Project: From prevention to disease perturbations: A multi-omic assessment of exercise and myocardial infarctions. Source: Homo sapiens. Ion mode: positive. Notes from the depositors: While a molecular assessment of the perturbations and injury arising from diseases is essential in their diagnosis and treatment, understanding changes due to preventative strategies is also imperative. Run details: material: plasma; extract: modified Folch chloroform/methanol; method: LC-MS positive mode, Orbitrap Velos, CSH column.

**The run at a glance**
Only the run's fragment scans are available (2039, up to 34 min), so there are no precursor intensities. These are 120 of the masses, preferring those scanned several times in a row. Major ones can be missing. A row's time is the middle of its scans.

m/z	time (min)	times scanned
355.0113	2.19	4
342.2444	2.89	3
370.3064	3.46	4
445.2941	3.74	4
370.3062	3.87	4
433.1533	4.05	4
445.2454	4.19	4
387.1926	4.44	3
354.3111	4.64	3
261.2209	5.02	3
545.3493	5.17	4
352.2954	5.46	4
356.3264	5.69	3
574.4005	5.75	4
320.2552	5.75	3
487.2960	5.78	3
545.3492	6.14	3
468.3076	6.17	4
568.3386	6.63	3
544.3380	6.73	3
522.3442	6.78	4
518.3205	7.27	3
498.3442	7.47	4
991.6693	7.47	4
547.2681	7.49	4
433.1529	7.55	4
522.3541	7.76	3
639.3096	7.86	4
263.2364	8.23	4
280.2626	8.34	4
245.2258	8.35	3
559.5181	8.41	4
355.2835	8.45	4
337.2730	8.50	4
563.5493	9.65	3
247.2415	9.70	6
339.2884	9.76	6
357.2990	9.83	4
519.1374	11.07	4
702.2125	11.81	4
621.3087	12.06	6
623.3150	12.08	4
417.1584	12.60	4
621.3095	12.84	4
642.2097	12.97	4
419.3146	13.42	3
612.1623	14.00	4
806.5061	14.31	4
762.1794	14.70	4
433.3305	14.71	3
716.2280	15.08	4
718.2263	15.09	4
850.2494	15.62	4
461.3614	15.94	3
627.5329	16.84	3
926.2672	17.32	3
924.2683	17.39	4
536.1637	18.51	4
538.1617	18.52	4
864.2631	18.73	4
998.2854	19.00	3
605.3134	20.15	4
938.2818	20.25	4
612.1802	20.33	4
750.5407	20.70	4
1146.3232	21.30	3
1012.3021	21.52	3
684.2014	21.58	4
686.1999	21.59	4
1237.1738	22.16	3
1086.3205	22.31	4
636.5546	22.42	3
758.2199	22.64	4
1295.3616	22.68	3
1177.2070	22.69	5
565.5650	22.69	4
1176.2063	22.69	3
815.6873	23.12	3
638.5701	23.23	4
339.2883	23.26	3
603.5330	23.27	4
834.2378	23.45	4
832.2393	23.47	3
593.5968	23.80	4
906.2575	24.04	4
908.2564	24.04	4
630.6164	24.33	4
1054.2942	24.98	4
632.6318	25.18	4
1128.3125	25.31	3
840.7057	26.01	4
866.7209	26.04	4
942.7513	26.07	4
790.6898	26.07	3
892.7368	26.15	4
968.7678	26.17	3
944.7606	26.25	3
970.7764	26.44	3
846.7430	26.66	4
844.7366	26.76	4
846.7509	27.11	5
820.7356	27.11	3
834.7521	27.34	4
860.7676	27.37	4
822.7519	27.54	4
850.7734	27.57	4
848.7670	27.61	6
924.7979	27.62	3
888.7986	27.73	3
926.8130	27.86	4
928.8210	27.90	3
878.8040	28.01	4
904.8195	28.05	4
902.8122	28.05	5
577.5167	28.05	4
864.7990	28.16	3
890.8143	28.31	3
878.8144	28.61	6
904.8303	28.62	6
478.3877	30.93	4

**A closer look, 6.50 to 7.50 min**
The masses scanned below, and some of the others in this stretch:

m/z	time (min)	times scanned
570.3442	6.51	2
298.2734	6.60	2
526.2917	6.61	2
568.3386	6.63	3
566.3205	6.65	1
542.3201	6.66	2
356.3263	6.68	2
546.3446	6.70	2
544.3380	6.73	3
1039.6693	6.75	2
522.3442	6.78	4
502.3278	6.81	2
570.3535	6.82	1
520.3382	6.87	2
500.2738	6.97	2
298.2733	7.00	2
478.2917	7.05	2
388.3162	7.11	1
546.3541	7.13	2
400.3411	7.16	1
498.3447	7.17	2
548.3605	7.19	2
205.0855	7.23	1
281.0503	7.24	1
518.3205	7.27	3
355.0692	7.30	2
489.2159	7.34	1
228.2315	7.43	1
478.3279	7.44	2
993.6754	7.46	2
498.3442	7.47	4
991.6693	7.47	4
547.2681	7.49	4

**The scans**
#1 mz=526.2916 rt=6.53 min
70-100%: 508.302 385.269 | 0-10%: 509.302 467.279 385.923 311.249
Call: Composition C27H45NO7P+; not identified further. A better scan would help confirm this.

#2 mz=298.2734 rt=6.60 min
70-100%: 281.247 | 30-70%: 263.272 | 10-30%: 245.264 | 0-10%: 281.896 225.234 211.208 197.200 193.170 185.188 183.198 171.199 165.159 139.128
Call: Best ion formula, uncertain: C18H36NO2+. (p = 0.68).
Peaks: 281.247: C18H33O2+

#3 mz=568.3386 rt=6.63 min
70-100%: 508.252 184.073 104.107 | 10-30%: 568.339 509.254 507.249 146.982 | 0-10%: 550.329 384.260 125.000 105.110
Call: Tentatively the lipid LPC 22:6 (C30H50NO7P, [M+H]+). (p = 0.56).
Peaks: 104.107: C5H14NO+; 184.073: C5H15NO4P+; 550.329: C30H49NO6P+; 568.339: C30H51NO7P+ precursor

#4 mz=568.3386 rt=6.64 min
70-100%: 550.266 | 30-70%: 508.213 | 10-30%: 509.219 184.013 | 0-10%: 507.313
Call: Composition C30H51NO7P+; not identified further. A better scan would help confirm this. Some main peaks are unassigned, so the spectrum may be mixed.

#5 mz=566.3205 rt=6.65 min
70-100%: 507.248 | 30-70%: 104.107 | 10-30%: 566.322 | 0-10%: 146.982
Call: Probably LPC 20:4, C28H50NO7P, as [M+Na]+. (p = 0.89).
Peaks: 104.107: C5H14NO+; 146.982: C2H5NaO4P+; 507.248: C25H41NaO7P+; 566.322: C28H50NNaO7P+ precursor

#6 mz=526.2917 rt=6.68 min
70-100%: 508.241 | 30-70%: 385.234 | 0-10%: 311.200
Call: Composition C27H45NO7P+; not identified further. A better scan would help confirm this. Some main peaks are unassigned, so the spectrum may be mixed.

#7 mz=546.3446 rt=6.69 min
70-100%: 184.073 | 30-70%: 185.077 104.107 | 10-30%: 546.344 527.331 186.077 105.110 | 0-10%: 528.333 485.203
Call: Best ion formula, uncertain: C28H51NO7P+. What was isolated is the M+2 isotope of that ion. (p = 0.82)

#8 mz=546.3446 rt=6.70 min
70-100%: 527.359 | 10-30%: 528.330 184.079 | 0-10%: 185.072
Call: Best ion formula, uncertain: C28H51NO7P+. What was isolated is the M+2 isotope of that ion.

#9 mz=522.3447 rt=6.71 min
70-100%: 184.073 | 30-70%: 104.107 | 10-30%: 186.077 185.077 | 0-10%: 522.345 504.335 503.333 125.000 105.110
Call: Probably LPC 18:2, C26H50NO7P, as [M+H]+. What was isolated is the M+2 isotope of that ion. (p = 0.72)

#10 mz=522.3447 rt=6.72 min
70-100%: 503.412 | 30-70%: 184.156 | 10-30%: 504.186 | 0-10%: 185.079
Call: Composition C26H51NO7P+; not identified further. What was isolated is the M+2 isotope of that ion.

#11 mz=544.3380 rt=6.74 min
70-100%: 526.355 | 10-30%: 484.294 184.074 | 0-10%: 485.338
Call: Comes out with scan 5, and together they fit one molecule, C28H50NO7P, as [M+Na]+ there and [M+H]+ here. So this ion is probably C28H51NO7P+.

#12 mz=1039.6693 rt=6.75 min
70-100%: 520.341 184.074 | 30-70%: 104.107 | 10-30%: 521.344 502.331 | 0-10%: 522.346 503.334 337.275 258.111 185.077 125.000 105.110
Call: Best ion formula, uncertain: C52H101N2O14P2+. (p = 0.84). Likely class: Glycerophospholipids.
Peaks: 104.107: C5H14NO+; 184.074: C5H15NO4P+; 258.111: C8H21NO6P+

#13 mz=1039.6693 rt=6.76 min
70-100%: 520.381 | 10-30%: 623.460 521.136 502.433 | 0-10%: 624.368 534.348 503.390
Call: Best ion formula, uncertain: C52H101N2O14P2+. A better scan would help confirm this. Some main peaks are unassigned, so the spectrum may be mixed.

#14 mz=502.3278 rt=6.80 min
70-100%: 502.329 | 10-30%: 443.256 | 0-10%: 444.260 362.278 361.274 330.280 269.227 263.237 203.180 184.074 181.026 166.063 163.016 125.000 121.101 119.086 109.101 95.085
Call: Best ion formula, uncertain: C26H49NO6P+. (p = 0.88).
Peaks: 95.085: C7H11+; 125.000: C2H6O4P+; 163.016: C5H8O4P+; 166.063: C5H13NO3P+; 181.026: C5H10O5P+; 184.074: C5H15NO4P+; 203.180: C15H23+; 330.280: C22H36NO+; 361.274: C23H37O3+; 443.256: C23H40O6P+; 502.329: C26H49NO6P+ precursor

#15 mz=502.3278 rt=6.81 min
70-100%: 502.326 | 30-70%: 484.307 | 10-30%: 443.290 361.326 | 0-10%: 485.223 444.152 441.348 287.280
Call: Best ion formula, uncertain: C26H49NO6P+. A better scan would help confirm this.

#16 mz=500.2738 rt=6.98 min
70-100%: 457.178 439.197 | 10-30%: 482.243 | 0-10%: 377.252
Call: Composition C23H44NNaO7P+; not identified further. A better scan would help confirm this. Some main peaks are unassigned, so the spectrum may be mixed.

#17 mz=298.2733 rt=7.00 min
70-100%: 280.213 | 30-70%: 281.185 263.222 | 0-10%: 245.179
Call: Composition C18H36NO2+; not identified further. A better scan would help confirm this. Some main peaks are unassigned, so the spectrum may be mixed.

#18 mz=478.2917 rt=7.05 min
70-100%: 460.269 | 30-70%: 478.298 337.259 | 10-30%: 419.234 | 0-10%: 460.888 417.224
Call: Composition C23H45NO7P+; not identified further. A better scan would help confirm this. Some main peaks are unassigned, so the spectrum may be mixed.

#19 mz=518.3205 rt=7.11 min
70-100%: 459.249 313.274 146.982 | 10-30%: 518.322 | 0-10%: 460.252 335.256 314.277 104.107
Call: Tentatively the lipid LPC 16:0 (C24H50NO7P, [M+Na]+). (p = 0.64).
Peaks: 146.982: C2H5NaO4P+; 313.274: C19H37O3+; 459.249: C21H41NaO7P+; 518.322: C24H50NNaO7P+ precursor

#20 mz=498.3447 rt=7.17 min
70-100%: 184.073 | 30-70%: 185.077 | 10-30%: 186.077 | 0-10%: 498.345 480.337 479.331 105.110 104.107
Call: Best ion formula, uncertain: C24H51NO7P+. What was isolated is the M+2 isotope of that ion. (p = 0.66)

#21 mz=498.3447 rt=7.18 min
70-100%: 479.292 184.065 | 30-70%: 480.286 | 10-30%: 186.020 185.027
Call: Best ion formula, uncertain: C24H51NO7P+. What was isolated is the M+2 isotope of that ion.

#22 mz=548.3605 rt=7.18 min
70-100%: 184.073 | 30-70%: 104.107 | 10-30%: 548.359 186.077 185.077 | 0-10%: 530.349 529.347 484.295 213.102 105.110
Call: Tentatively the lipid LPC 20:3 (C28H52NO7P, [M+H]+). What was isolated is the M+2 isotope of that ion. (p = 0.64)

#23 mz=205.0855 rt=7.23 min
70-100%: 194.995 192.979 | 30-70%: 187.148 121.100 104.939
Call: Best ion formula, uncertain: C12H13O3+. A better scan would help confirm this.

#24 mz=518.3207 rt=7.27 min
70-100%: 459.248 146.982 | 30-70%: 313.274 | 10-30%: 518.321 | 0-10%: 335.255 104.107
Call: Tentatively the lipid LPC 16:0 (C24H50NO7P, [M+Na]+). (p = 0.64).
Peaks: 104.107: C5H14NO+; 146.982: C2H5NaO4P+; 313.274: C19H37O3+; 459.248: C21H41NaO7P+; 518.321: C24H50NNaO7P+ precursor

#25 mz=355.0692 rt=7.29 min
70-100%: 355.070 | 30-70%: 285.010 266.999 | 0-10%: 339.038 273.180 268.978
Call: Likely siloxane background ion. (p = 0.95)

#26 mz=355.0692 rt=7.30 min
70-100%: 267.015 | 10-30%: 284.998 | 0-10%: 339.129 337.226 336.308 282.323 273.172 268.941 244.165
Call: Likely siloxane background ion. A better scan would help confirm this. (p = 0.93)

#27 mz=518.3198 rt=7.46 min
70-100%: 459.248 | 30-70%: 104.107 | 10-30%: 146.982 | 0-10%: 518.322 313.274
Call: Probably LPC 16:0, C24H50NO7P, as [M+Na]+. (p = 0.73).
Peaks: 104.107: C5H14NO+; 146.982: C2H5NaO4P+; 313.274: C19H37O3+; 459.248: C21H41NaO7P+; 518.322: C24H50NNaO7P+ precursor

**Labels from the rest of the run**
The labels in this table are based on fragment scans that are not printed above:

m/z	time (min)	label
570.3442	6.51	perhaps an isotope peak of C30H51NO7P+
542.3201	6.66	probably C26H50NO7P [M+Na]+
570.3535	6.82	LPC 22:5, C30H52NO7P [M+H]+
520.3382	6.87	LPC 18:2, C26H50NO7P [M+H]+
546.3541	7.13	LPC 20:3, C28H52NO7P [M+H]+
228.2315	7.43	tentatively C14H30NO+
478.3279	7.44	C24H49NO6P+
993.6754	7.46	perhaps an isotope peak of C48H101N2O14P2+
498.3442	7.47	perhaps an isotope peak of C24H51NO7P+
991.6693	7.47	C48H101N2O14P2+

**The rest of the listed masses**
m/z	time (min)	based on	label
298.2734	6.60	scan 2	tentatively C18H36NO2+
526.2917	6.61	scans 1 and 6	probably C27H45NO7P+
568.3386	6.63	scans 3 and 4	tentatively LPC 22:6, C30H50NO7P [M+H]+
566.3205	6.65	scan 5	likely LPC 20:4, C28H50NO7P [M+Na]+
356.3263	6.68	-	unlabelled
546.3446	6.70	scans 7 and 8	perhaps an isotope peak of C28H51NO7P+
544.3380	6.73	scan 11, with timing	probably [M+H]+ of the molecule that gives 566.3205 (likely LPC 20:4)
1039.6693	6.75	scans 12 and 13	tentatively C52H101N2O14P2+
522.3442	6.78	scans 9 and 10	perhaps an isotope peak of C26H51NO7P+
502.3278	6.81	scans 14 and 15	tentatively C26H49NO6P+
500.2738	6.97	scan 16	probably C23H44NNaO7P+ (the spectrum may be mixed)
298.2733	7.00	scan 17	probably C18H36NO2+ (the spectrum may be mixed)
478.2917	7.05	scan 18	probably C23H45NO7P+ (the spectrum may be mixed)
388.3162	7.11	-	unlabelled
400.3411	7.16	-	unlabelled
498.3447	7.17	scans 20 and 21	perhaps an isotope peak of C24H51NO7P+
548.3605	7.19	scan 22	perhaps an isotope peak of C28H53NO7P+
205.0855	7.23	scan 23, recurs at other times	tentatively C12H13O3+ (perhaps background, or a peak's tail)
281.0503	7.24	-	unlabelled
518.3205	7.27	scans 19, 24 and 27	likely LPC 16:0, C24H50NO7P [M+Na]+
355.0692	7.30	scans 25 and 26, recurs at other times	probably a siloxane background ion (perhaps background, or a peak's tail)
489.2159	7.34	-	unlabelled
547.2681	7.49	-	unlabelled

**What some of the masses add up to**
- At 6.65 min, 2 masses probably come from one molecule, likely LPC 20:4 (C28H50NO7P): 566.3205 [M+Na]+ and 544.3380 [M+H]+.